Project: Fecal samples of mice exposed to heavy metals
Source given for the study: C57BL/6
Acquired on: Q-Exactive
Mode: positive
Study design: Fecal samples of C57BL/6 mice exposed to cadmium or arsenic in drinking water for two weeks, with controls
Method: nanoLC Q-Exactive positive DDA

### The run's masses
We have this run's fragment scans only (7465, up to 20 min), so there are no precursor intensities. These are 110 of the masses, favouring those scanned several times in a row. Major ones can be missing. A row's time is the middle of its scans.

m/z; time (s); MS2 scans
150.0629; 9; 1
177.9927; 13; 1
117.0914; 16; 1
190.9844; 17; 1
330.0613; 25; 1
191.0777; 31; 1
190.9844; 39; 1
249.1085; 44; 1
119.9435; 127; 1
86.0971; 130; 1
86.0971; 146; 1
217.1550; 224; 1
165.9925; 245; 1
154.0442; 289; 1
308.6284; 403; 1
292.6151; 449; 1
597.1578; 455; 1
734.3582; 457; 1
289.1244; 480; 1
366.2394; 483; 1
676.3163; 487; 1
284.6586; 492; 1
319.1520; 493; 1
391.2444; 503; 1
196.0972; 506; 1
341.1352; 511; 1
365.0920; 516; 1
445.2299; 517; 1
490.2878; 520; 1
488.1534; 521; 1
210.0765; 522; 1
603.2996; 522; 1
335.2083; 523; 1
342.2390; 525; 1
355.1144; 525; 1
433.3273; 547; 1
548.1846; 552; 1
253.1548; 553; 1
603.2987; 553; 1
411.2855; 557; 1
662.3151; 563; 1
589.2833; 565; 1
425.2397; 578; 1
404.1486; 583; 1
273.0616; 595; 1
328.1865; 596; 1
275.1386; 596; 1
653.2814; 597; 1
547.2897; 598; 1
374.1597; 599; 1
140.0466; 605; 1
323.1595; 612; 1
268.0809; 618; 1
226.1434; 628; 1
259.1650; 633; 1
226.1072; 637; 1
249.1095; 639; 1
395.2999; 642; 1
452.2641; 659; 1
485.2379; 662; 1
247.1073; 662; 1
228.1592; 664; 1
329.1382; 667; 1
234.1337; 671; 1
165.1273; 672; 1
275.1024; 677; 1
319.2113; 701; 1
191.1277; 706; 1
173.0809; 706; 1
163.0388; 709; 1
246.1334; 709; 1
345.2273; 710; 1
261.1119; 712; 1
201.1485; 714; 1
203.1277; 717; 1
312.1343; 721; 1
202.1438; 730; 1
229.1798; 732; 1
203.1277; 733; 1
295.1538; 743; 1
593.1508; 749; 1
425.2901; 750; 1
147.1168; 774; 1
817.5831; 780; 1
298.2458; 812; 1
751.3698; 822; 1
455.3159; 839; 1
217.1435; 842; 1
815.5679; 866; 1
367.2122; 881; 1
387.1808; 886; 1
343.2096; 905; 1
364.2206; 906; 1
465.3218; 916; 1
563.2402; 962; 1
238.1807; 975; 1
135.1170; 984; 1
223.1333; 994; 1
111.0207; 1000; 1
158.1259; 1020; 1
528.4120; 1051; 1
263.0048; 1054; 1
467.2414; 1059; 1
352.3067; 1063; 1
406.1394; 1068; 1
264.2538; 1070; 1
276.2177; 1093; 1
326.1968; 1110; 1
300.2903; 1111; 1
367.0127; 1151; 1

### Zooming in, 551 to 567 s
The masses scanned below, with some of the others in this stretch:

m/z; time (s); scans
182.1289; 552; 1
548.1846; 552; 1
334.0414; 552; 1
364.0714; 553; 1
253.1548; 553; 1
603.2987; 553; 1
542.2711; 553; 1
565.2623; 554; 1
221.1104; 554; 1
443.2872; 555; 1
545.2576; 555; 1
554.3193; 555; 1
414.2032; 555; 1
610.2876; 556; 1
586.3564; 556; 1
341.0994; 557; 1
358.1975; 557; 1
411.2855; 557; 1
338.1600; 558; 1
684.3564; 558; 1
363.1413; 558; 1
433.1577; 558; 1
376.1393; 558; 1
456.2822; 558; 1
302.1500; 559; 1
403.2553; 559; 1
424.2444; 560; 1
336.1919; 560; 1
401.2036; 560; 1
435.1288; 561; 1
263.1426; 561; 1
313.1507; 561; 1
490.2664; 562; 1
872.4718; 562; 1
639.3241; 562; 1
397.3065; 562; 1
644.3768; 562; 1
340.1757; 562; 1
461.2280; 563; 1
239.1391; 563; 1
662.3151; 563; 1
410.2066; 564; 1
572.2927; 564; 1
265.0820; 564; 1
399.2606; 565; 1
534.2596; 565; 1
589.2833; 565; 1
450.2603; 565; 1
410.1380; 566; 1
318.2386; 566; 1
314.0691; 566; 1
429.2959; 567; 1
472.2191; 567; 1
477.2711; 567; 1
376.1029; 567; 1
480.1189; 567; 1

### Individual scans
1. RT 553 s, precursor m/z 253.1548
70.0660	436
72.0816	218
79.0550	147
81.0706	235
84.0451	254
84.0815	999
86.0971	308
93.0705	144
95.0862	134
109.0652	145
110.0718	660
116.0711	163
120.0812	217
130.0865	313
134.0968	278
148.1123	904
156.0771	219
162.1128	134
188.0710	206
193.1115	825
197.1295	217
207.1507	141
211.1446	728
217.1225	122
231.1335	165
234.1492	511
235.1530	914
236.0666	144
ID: Neutral losses: C2H2O to 211.1446, CH2O2 to 207.1507. By mass alone: 148.1123 C10H14N+, 134.0968 C9H12N+, 120.0812 C8H10N+, 116.0711 C5H10NO2+, 95.0862 C7H11+, 93.0705 C7H9+, 86.0971 C5H12N+, 84.0815 C5H10N+, 84.0451 C4H6NO+, 81.0706 C6H9+, 79.0550 C6H7+, 72.0816 C4H10N+, 70.0660 C4H8N+. Commonly read as 120.0812 (phenylalanine immonium), 86.0971 (leucine or isoleucine immonium), 84.0815 (lysine or pipecolate immonium), though other structures fit.

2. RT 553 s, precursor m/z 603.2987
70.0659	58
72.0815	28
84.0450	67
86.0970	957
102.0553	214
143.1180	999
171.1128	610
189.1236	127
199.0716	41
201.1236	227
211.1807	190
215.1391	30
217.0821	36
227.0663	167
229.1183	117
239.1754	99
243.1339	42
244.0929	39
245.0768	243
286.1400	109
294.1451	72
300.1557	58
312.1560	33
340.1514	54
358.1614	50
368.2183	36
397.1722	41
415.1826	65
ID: C25H43N6O11+; most likely C25H42N6O11 as [M+H]+. No structure assigned. Likely class: Carboxylic acids and derivatives.
Fragment ions:
- 415.1826 = C17H27N4O8+
- 358.1614 = C15H24N3O7+
- 340.1514 = C15H22N3O6+
- 300.1557 = C13H22N3O5+
- 294.1451 = C14H20N3O4+
- 286.1400 = C12H20N3O5+
- 239.1754 = C13H23N2O2+
- 229.1183 = C10H17N2O4+
- 227.0663 = C9H11N2O5+
- 211.1807 = C12H23N2O+
- 201.1236 = C9H17N2O3+
- 199.0716 = C8H11N2O4+
- 189.1236 = C8H17N2O3+
- 171.1128 = C8H15N2O2+
- 143.1180 = C7H15N2O+
- 102.0553 = C4H8NO2+
- 86.0970 = C5H12N+
- 84.0450 = C4H6NO+
- 70.0659 = C4H8N+

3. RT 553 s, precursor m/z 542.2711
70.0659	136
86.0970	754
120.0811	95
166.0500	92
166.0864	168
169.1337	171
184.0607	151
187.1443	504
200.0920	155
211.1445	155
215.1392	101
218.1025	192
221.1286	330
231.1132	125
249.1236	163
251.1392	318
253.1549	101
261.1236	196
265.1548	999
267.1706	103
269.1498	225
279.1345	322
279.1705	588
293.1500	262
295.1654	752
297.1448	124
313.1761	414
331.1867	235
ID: C25H40N3O10+; most likely C25H39N3O10 as [M+H]+. No structure assigned. Likely class: Carboxylic acids and derivatives.
Fragment ions:
- 331.1867 = C15H27N2O6+
- 313.1761 = C15H25N2O5+
- 297.1448 = C14H21N2O5+
- 295.1654 = C15H23N2O4+
- 293.1500 = C15H21N2O4+
- 279.1705 = C15H23N2O3+
- 279.1345 = C14H19N2O4+
- 269.1498 = C13H21N2O4+
- 267.1706 = C14H23N2O3+
- 265.1548 = C14H21N2O3+
- 261.1236 = C14H17N2O3+
- 253.1549 = C13H21N2O3+
- 251.1392 = C13H19N2O3+
- 249.1236 = C13H17N2O3+
- 231.1132 = C13H15N2O2+
- 221.1286 = C12H17N2O2+
- 218.1025 = C9H16NO5+
- 215.1392 = C10H19N2O3+
- 211.1445 = C11H19N2O2+
- 200.0920 = C9H14NO4+
- 187.1443 = C9H19N2O2+
- 184.0607 = C8H10NO4+
- 169.1337 = C9H17N2O+
- 166.0864 = C9H12NO2+
- 166.0500 = C8H8NO3+
- 120.0811 = C8H10N+
- 86.0970 = C5H12N+
- 70.0659 = C4H8N+
Candidates for C25H39N3O10 [M+H]+, with the chance of each:
- CC(C)CC(NC(=O)C(NCC(=O)C(O)C(O)C(O)CO)C(C)O)C(=O)NC(Cc1ccccc1)C(=O)O (in silico) (16%)
- CCC(C)C(NC(=O)C(NCC(=O)C(O)C(O)C(O)CO)C(C)O)C(=O)NC(Cc1ccccc1)C(=O)O (in silico) (3%)
- not listed (81%)

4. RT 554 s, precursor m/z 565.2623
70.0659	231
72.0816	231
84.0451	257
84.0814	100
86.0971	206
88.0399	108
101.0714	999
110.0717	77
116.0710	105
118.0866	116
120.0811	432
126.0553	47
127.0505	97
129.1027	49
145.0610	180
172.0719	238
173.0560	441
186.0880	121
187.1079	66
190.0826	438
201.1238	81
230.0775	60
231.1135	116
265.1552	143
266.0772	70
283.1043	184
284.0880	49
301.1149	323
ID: Ion formula C25H37N6O9+; adduct and structure open. Likely class: Polypeptides.
Fragment ions:
- 301.1149 = C11H17N4O6+
- 284.0880 = C11H14N3O6+
- 266.0772 = C11H12N3O5+
- 265.1552 = C14H21N2O3+
- 231.1135 = C13H15N2O2+
- 230.0775 = C8H12N3O5+
- 201.1238 = C9H17N2O3+
- 190.0826 = C6H12N3O4+
- 187.1079 = C8H15N2O3+
- 186.0880 = C7H12N3O3+
- 173.0560 = C6H9N2O4+
- 172.0719 = C6H10N3O3+
- 145.0610 = C5H9N2O3+
- 129.1027 = C6H13N2O+
- 127.0505 = C5H7N2O2+
- 126.0553 = C6H8NO2+
- 120.0811 = C8H10N+
- 118.0866 = C5H12NO2+
- 116.0710 = C5H10NO2+
- 110.0717 = C5H8N3+
- 101.0714 = C4H9N2O+
- 88.0399 = C3H6NO2+
- 86.0971 = C5H12N+
- 84.0814 = C5H10N+
- 84.0451 = C4H6NO+
- 72.0816 = C4H10N+
- 70.0659 = C4H8N+

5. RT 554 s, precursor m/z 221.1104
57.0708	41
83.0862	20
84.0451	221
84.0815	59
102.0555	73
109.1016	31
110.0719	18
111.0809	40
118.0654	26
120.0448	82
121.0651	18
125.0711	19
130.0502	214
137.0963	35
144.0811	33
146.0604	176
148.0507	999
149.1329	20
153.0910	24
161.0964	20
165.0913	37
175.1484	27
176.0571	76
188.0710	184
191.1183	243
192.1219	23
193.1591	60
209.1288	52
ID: By mass alone: 84.0815 C5H10N+.

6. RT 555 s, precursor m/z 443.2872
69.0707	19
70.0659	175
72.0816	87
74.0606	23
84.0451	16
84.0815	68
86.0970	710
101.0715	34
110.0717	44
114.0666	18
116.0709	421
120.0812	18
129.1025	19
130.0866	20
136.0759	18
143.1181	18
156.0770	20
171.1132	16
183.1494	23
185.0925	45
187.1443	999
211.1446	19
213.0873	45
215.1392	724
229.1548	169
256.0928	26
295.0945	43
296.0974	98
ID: C21H39N4O6+; most likely C21H38N4O6 as [M+H]+. No structure assigned.
Fragment ions:
- 229.1548 = C11H21N2O3+
- 215.1392 = C10H19N2O3+
- 213.0873 = C9H13N2O4+
- 187.1443 = C9H19N2O2+
- 185.0925 = C8H13N2O3+
- 116.0709 = C5H10NO2+
- 110.0717 = C5H8N3+
- 86.0970 = C5H12N+
- 84.0815 = C5H10N+
- 72.0816 = C4H10N+
- 70.0659 = C4H8N+
Candidates for C21H38N4O6 [M+H]+, with the chance of each:
- CCC(C)C(NC(=O)C(N)C(C)O)C(=O)NC(C(=O)N1CCCC1C(=O)O)C(C)CC (in silico) (7%)
- CCC(C)C(NC(=O)C(N)C(C)O)C(=O)NC(CC(C)C)C(=O)N1CCCC1C(=O)O (in silico) (4%)
- not listed (89%)

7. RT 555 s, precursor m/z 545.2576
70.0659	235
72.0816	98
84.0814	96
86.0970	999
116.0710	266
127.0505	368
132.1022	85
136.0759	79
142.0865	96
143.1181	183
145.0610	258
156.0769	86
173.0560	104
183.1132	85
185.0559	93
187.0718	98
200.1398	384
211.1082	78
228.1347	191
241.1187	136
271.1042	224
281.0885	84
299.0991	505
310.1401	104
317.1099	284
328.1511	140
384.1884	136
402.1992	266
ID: C22H37N6O10+; most likely C22H36N6O10 as [M+H]+. No structure assigned.
Fragment ions:
- 402.1992 = C16H28N5O7+
- 328.1511 = C14H22N3O6+
- 317.1099 = C11H17N4O7+
- 310.1401 = C14H20N3O5+
- 241.1187 = C11H17N2O4+
- 228.1347 = C10H18N3O3+
- 211.1082 = C10H15N2O3+
- 200.1398 = C9H18N3O2+
- 187.0718 = C7H11N2O4+
- 185.0559 = C7H9N2O4+
- 183.1132 = C9H15N2O2+
- 173.0560 = C6H9N2O4+
- 156.0769 = C6H10N3O2+
- 145.0610 = C5H9N2O3+
- 143.1181 = C7H15N2O+
- 142.0865 = C7H12NO2+
- 136.0759 = C8H10NO+
- 132.1022 = C6H14NO2+
- 127.0505 = C5H7N2O2+
- 116.0710 = C5H10NO2+
- 86.0970 = C5H12N+
- 84.0814 = C5H10N+
- 72.0816 = C4H10N+
- 70.0659 = C4H8N+

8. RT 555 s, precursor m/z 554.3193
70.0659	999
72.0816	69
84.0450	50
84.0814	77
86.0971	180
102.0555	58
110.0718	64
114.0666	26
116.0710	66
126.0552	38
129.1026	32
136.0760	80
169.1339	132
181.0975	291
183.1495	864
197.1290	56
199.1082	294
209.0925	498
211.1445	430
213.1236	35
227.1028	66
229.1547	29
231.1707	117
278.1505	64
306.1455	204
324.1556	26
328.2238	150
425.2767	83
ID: C26H44N5O8+; most likely C26H43N5O8 as [M+H]+. No structure assigned. Likely class: Polypeptides.
Fragment ions:
- 425.2767 = C21H37N4O5+
- 328.2238 = C16H30N3O4+
- 306.1455 = C15H20N3O4+
- 278.1505 = C14H20N3O3+
- 231.1707 = C11H23N2O3+
- 227.1028 = C10H15N2O4+
- 211.1445 = C11H19N2O2+
- 209.0925 = C10H13N2O3+
- 199.1082 = C9H15N2O3+
- 197.1290 = C10H17N2O2+
- 183.1495 = C10H19N2O+
- 181.0975 = C9H13N2O2+
- 169.1339 = C9H17N2O+
- 136.0760 = C8H10NO+
- 116.0710 = C5H10NO2+
- 110.0718 = C5H8N3+
- 102.0555 = C4H8NO2+
- 86.0971 = C5H12N+
- 84.0814 = C5H10N+
- 84.0450 = C4H6NO+
- 72.0816 = C4H10N+
- 70.0659 = C4H8N+

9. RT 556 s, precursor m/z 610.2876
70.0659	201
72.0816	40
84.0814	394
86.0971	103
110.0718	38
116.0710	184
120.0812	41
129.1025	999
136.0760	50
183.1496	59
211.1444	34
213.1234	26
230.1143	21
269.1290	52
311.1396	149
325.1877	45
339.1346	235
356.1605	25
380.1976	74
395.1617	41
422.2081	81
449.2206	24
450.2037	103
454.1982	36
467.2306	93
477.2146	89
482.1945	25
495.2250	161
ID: C31H40N5O8+; most likely C31H39N5O8 as [M+H]+. No structure assigned. Likely class: Carboxylic acids and derivatives.
Fragment ions:
- 495.2250 = C26H31N4O6+
- 477.2146 = C26H29N4O5+
- 467.2306 = C25H31N4O5+
- 450.2037 = C25H28N3O5+
- 422.2081 = C24H28N3O4+
- 395.1617 = C22H23N2O5+
- 380.1976 = C22H26N3O3+
- 339.1346 = C19H19N2O4+
- 311.1396 = C18H19N2O3+
- 269.1290 = C16H17N2O2+
- 183.1496 = C10H19N2O+
- 136.0760 = C8H10NO+
- 129.1025 = C6H13N2O+
- 120.0812 = C8H10N+
- 116.0710 = C5H10NO2+
- 86.0971 = C5H12N+
- 84.0814 = C5H10N+
- 70.0659 = C4H8N+

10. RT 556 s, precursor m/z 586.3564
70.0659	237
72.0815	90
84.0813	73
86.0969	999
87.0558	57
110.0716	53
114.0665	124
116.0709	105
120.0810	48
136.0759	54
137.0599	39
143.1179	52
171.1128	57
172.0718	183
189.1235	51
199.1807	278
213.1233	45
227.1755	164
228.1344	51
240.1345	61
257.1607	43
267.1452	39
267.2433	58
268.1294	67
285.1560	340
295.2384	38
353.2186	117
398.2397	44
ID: C26H48N7O8+; most likely C26H47N7O8 as [M+H]+. No structure assigned. Likely class: Polypeptides.
Fragment ions:
- 398.2397 = C18H32N5O5+
- 268.1294 = C12H18N3O4+
- 267.2433 = C16H31N2O+
- 240.1345 = C11H18N3O3+
- 228.1344 = C10H18N3O3+
- 227.1755 = C12H23N2O2+
- 213.1233 = C10H17N2O3+
- 199.1807 = C11H23N2O+
- 189.1235 = C8H17N2O3+
- 172.0718 = C6H10N3O3+
- 171.1128 = C8H15N2O2+
- 143.1179 = C7H15N2O+
- 136.0759 = C8H10NO+
- 120.0810 = C8H10N+
- 116.0709 = C5H10NO2+
- 114.0665 = C4H8N3O+
- 110.0716 = C5H8N3+
- 87.0558 = C3H7N2O+
- 86.0969 = C5H12N+
- 84.0813 = C5H10N+
- 72.0815 = C4H10N+
- 70.0659 = C4H8N+

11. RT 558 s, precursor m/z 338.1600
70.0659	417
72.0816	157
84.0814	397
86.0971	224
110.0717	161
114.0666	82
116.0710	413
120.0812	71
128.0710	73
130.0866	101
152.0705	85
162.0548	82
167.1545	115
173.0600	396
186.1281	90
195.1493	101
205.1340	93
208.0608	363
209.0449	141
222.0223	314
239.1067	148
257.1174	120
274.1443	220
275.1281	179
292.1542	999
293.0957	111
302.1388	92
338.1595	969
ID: C17H24NO6+; most likely C17H23NO6 as [M+H]+. No structure assigned.
Fragment ions:
- 338.1595 = precursor
- 302.1388 = C17H20NO4+
- 292.1542 = C16H22NO4+
- 275.1281 = C16H19O4+
- 274.1443 = C16H20NO3+
- 257.1174 = C16H17O3+
- 239.1067 = C16H15O2+
- 209.0449 = C10H9O5+
- 208.0608 = C10H10NO4+
- 186.1281 = C13H16N+
- 173.0600 = C11H9O2+
- 162.0548 = C9H8NO2+
- 152.0705 = C8H10NO2+
- 130.0866 = C6H12NO2+
- 128.0710 = C6H10NO2+
- 120.0812 = C8H10N+
- 116.0710 = C5H10NO2+
- 86.0971 = C5H12N+
- 84.0814 = C5H10N+
- 72.0816 = C4H10N+
- 70.0659 = C4H8N+

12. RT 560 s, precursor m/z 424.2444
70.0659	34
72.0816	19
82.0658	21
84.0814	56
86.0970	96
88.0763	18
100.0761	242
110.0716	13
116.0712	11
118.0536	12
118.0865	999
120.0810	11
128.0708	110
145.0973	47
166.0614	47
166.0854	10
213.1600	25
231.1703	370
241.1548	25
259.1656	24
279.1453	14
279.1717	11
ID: C21H34N3O6+; most likely C21H33N3O6 as [M+H]+. No structure assigned. Likely class: Carboxylic acids and derivatives.
Fragment ions:
- 231.1703 = C11H23N2O3+
- 166.0614 = C7H8N3O2+
- 145.0973 = C6H13N2O2+
- 128.0708 = C6H10NO2+
- 118.0865 = C5H12NO2+
- 100.0761 = C5H10NO+
- 86.0970 = C5H12N+
- 84.0814 = C5H10N+

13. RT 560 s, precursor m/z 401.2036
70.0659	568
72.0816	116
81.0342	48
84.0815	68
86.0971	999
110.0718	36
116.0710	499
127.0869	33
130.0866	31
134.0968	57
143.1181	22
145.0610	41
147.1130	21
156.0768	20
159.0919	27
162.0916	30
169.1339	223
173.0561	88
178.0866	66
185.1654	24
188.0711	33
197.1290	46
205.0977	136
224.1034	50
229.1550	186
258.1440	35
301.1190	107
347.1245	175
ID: C17H29N4O7+; most likely C17H28N4O7 as [M+H]+. No structure assigned.
Fragment ions:
- 301.1190 = C16H17N2O4+
- 229.1550 = C11H21N2O3+
- 224.1034 = C10H14N3O3+
- 205.0977 = C11H13N2O2+
- 197.1290 = C10H17N2O2+
- 178.0866 = C10H12NO2+
- 173.0561 = C6H9N2O4+
- 169.1339 = C9H17N2O+
- 145.0610 = C5H9N2O3+
- 134.0968 = C9H12N+
- 116.0710 = C5H10NO2+
- 86.0971 = C5H12N+
- 84.0815 = C5H10N+
- 81.0342 = C5H5O+
- 72.0816 = C4H10N+
- 70.0659 = C4H8N+

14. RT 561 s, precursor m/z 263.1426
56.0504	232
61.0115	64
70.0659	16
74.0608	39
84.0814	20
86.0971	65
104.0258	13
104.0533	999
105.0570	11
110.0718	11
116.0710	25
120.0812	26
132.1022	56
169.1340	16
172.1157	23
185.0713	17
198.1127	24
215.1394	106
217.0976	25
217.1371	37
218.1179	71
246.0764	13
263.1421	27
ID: Ion formula C11H23N2O3S+; adduct and structure open. Likely class: Carboxylic acids and derivatives.
Fragment ions:
- 263.1421 = precursor
- 215.1394 = C10H19N2O3+
- 132.1022 = C6H14NO2+
- 104.0533 = C4H10NS+
- 86.0971 = C5H12N+
- 61.0115 = C2H5S+
- 56.0504 = C3H6N+

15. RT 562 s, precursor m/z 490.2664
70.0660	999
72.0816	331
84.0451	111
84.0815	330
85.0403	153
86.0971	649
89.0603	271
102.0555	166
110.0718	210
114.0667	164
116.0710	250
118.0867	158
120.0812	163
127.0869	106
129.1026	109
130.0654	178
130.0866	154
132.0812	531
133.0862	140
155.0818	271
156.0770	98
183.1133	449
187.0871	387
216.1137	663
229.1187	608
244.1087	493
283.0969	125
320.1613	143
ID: Ranked ion formulas (unconfirmed): C24H36N5O6+, score 0.10. By mass alone: 156.0770 C6H10N3O2+, 132.0812 C9H10N+, 130.0654 C9H8N+, 120.0812 C8H10N+, 118.0867 C5H12NO2+, 116.0710 C5H10NO2+, 102.0555 C4H8NO2+, 89.0603 C4H9O2+, 86.0971 C5H12N+, 85.0403 C3H5N2O+, 84.0815 C5H10N+, 84.0451 C4H6NO+, 72.0816 C4H10N+, 70.0660 C4H8N+. Commonly read as 130.0654 (indole methylene), 120.0812 (phenylalanine immonium), 89.0603 (polyethylene glycol unit), though other structures fit.

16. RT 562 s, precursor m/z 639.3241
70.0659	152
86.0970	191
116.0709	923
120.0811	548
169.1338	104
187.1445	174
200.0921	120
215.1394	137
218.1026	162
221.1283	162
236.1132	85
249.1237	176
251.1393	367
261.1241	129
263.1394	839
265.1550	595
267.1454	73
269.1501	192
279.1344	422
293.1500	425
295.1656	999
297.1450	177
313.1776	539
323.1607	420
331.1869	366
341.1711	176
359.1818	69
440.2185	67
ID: C30H47N4O11+; most likely C30H46N4O11 as [M+H]+. No structure assigned. Likely class: Carboxylic acids and derivatives.
Fragment ions:
- 359.1818 = C16H27N2O7+
- 341.1711 = C16H25N2O6+
- 331.1869 = C15H27N2O6+
- 323.1607 = C16H23N2O5+
- 313.1776 = C15H25N2O5+
- 297.1450 = C14H21N2O5+
- 295.1656 = C15H23N2O4+
- 293.1500 = C15H21N2O4+
- 279.1344 = C14H19N2O4+
- 269.1501 = C13H21N2O4+
- 265.1550 = C14H21N2O3+
- 263.1394 = C14H19N2O3+
- 261.1241 = C14H17N2O3+
- 251.1393 = C13H19N2O3+
- 249.1237 = C13H17N2O3+
- 236.1132 = C9H18NO6+
- 221.1283 = C12H17N2O2+
- 218.1026 = C9H16NO5+
- 215.1394 = C10H19N2O3+
- 200.0921 = C9H14NO4+
- 187.1445 = C9H19N2O2+
- 169.1338 = C9H17N2O+
- 120.0811 = C8H10N+
- 116.0709 = C5H10NO2+
- 86.0970 = C5H12N+
- 70.0659 = C4H8N+
Candidates for C30H46N4O11 [M+H]+, with the chance of each:
- CC(C)CC(NC(=O)C(NCC(=O)C(O)C(O)C(O)CO)C(C)O)C(=O)NC(Cc1ccccc1)C(=O)N1CCCC1C(=O)O (in silico) (18%)
- not listed (82%)

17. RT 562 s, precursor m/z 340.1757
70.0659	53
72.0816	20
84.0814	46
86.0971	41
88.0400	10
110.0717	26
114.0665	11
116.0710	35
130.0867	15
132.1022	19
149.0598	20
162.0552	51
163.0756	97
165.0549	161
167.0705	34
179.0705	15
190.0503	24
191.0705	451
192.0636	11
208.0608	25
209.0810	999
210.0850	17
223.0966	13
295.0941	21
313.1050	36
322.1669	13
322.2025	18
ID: Ion formula C17H26NO6+; adduct and structure open. Likely class: Carboxylic acids and derivatives.
Fragment ions:
- 209.0810 = C11H13O4+
- 191.0705 = C11H11O3+
- 165.0549 = C9H9O3+
- 163.0756 = C10H11O2+
- 162.0552 = C9H8NO2+
- 86.0971 = C5H12N+
- 84.0814 = C5H10N+
- 70.0659 = C4H8N+

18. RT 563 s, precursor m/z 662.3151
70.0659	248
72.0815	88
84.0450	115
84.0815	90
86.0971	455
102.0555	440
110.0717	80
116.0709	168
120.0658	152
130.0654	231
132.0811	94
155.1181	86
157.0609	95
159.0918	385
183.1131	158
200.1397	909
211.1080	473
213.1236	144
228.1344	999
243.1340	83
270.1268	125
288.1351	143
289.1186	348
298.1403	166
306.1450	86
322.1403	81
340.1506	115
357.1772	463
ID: C30H44N7O10+; most likely C30H43N7O10 as [M+H]+. No structure assigned. Likely class: Polypeptides.
Fragment ions:
- 340.1506 = C15H22N3O6+
- 322.1403 = C15H20N3O5+
- 298.1403 = C13H20N3O5+
- 289.1186 = C15H17N2O4+
- 288.1351 = C15H18N3O3+
- 270.1268 = C17H18O3+•
- 243.1340 = C11H19N2O4+
- 228.1344 = C10H18N3O3+
- 213.1236 = C10H17N2O3+
- 211.1080 = C10H15N2O3+
- 200.1397 = C9H18N3O2+
- 183.1131 = C9H15N2O2+
- 159.0918 = C10H11N2+
- 157.0609 = C6H9N2O3+
- 155.1181 = C8H15N2O+
- 132.0811 = C9H10N+
- 130.0654 = C9H8N+
- 120.0658 = C4H10NO3+
- 116.0709 = C5H10NO2+
- 110.0717 = C5H8N3+
- 102.0555 = C4H8NO2+
- 86.0971 = C5H12N+
- 84.0815 = C5H10N+
- 84.0450 = C4H6NO+
- 72.0815 = C4H10N+
- 70.0659 = C4H8N+
Candidates for C30H43N7O10 [M+H]+, with the chance of each:
- CC(C)CC(NC(=O)C(N)CC(N)=O)C(=O)NC(CCC(=O)O)C(=O)NC(Cc1c[nH]c2ccccc12)C(=O)NC(C(=O)O)C(C)O (in silico) (15%)
- not listed (85%)

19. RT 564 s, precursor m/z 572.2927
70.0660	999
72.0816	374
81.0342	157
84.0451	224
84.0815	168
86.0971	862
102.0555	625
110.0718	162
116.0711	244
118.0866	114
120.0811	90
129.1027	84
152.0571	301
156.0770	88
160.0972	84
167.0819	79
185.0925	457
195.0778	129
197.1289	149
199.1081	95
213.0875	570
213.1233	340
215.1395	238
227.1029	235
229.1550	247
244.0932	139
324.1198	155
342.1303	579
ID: C25H42N5O10+; most likely C25H41N5O10 as [M+H]+. No structure assigned. Likely class: Polypeptides.
Fragment ions:
- 342.1303 = C14H20N3O7+
- 324.1198 = C14H18N3O6+
- 244.0932 = C9H14N3O5+
- 229.1550 = C11H21N2O3+
- 227.1029 = C10H15N2O4+
- 215.1395 = C10H19N2O3+
- 213.0875 = C9H13N2O4+
- 199.1081 = C9H15N2O3+
- 197.1289 = C10H17N2O2+
- 195.0778 = C9H11N2O3+
- 185.0925 = C8H13N2O3+
- 167.0819 = C8H11N2O2+
- 160.0972 = C7H14NO3+
- 156.0770 = C6H10N3O2+
- 152.0571 = C5H6N5O+
- 129.1027 = C6H13N2O+
- 120.0811 = C8H10N+
- 118.0866 = C5H12NO2+
- 116.0711 = C5H10NO2+
- 110.0718 = C5H8N3+
- 102.0555 = C4H8NO2+
- 86.0971 = C5H12N+
- 84.0815 = C5H10N+
- 84.0451 = C4H6NO+
- 81.0342 = C5H5O+
- 72.0816 = C4H10N+
- 70.0660 = C4H8N+

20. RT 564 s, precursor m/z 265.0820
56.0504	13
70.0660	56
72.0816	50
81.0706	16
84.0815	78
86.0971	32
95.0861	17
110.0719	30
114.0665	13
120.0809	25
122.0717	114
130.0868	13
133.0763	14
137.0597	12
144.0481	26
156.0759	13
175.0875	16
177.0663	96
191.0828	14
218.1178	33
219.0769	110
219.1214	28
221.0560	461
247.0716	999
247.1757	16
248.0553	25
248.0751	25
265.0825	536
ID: Tentative composition C12H13N2O5+.
Fragment ions:
- 265.0825 = precursor
- 247.0716 = C12H11N2O4+
- 221.0560 = C10H9N2O4+
- 219.0769 = C11H11N2O3+
- 177.0663 = C9H9N2O2+
- 70.0660 = C4H8N+

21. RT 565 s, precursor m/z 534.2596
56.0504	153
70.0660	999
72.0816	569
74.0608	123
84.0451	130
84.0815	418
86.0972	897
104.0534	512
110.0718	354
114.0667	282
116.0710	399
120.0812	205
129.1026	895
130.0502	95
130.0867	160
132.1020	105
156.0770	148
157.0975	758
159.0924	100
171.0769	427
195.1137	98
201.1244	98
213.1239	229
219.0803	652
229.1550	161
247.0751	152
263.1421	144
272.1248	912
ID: C22H40N5O8S+; most likely C22H39N5O8S as [M+H]+. No structure assigned. Likely class: Carboxylic acids and derivatives.
Fragment ions:
- 272.1248 = C11H18N3O5+
- 229.1550 = C11H21N2O3+
- 213.1239 = C10H17N2O3+
- 201.1244 = C9H17N2O3+
- 195.1137 = C10H15N2O2+
- 171.0769 = C7H11N2O3+
- 159.0924 = C10H11N2+
- 157.0975 = C7H13N2O2+
- 156.0770 = C6H10N3O2+
- 132.1020 = C6H14NO2+
- 130.0867 = C6H12NO2+
- 130.0502 = C5H8NO3+
- 129.1026 = C6H13N2O+
- 120.0812 = C8H10N+
- 116.0710 = C5H10NO2+
- 114.0667 = C4H8N3O+
- 110.0718 = C5H8N3+
- 104.0534 = C4H10NS+
- 86.0972 = C5H12N+
- 84.0815 = C5H10N+
- 84.0451 = C4H6NO+
- 74.0608 = C3H8NO+
- 72.0816 = C4H10N+
- 70.0660 = C4H8N+
- 56.0504 = C3H6N+

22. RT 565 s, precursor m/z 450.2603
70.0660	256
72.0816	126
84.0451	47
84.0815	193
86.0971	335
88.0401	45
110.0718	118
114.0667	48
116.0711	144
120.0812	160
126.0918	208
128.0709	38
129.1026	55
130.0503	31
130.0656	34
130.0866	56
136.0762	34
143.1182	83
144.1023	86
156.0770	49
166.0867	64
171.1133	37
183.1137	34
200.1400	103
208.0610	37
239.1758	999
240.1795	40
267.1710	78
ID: C23H36N3O6+; most likely C23H35N3O6 as [M+H]+. No structure assigned.
Fragment ions:
- 267.1710 = C14H23N2O3+
- 239.1758 = C13H23N2O2+
- 200.1400 = C9H18N3O2+
- 166.0867 = C9H12NO2+
- 156.0770 = C6H10N3O2+
- 144.1023 = C7H14NO2+
- 143.1182 = C7H15N2O+
- 130.0866 = C6H12NO2+
- 129.1026 = C6H13N2O+
- 126.0918 = C7H12NO+
- 120.0812 = C8H10N+
- 116.0711 = C5H10NO2+
- 114.0667 = C4H8N3O+
- 110.0718 = C5H8N3+
- 88.0401 = C3H6NO2+
- 86.0971 = C5H12N+
- 84.0815 = C5H10N+
- 84.0451 = C4H6NO+
- 72.0816 = C4H10N+
- 70.0660 = C4H8N+

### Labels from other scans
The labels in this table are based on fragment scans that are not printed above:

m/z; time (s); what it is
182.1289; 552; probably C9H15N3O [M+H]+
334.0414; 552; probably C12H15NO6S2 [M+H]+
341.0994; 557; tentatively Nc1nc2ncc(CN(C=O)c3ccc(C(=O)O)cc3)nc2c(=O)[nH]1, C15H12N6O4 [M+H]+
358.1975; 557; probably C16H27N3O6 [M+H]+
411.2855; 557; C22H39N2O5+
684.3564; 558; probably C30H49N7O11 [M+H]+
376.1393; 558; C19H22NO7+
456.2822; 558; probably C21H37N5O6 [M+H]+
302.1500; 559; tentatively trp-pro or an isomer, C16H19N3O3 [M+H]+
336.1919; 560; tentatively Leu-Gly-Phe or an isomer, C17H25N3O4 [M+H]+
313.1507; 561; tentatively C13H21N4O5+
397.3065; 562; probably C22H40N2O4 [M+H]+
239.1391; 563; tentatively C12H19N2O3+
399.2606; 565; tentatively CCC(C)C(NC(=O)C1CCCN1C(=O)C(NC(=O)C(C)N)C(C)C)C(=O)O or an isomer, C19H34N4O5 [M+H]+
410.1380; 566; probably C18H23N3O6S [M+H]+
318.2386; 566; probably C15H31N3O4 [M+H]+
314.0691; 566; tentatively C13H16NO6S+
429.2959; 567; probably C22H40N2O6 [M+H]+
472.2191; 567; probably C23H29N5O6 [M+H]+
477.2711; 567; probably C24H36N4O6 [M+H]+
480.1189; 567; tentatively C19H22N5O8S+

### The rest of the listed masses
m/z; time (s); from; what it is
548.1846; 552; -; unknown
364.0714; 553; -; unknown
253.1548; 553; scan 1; unknown
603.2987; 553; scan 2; probably C25H42N6O11 [M+H]+
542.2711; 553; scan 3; probably C25H39N3O10 [M+H]+
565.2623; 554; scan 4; C25H37N6O9+
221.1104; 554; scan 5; unknown
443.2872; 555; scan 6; probably C21H38N4O6 [M+H]+
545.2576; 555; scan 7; probably C22H36N6O10 [M+H]+
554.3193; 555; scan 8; probably C26H43N5O8 [M+H]+
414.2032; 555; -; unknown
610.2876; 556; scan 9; probably C31H39N5O8 [M+H]+
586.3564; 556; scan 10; probably C26H47N7O8 [M+H]+
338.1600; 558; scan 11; probably C17H23NO6 [M+H]+
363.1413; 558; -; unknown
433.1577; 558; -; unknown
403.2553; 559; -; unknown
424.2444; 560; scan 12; probably C21H33N3O6 [M+H]+
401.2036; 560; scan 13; probably C17H28N4O7 [M+H]+
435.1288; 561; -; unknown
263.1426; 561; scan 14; C11H23N2O3S+
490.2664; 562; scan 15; unknown
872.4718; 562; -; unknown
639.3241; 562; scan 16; probably C30H46N4O11 [M+H]+
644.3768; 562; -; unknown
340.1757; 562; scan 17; C17H26NO6+
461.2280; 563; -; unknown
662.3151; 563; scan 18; probably C30H43N7O10 [M+H]+
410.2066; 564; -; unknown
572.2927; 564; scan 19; probably C25H41N5O10 [M+H]+
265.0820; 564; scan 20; tentatively C12H13N2O5+
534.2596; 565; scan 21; probably C22H39N5O8S [M+H]+
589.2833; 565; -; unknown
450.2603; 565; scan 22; probably C23H35N3O6 [M+H]+
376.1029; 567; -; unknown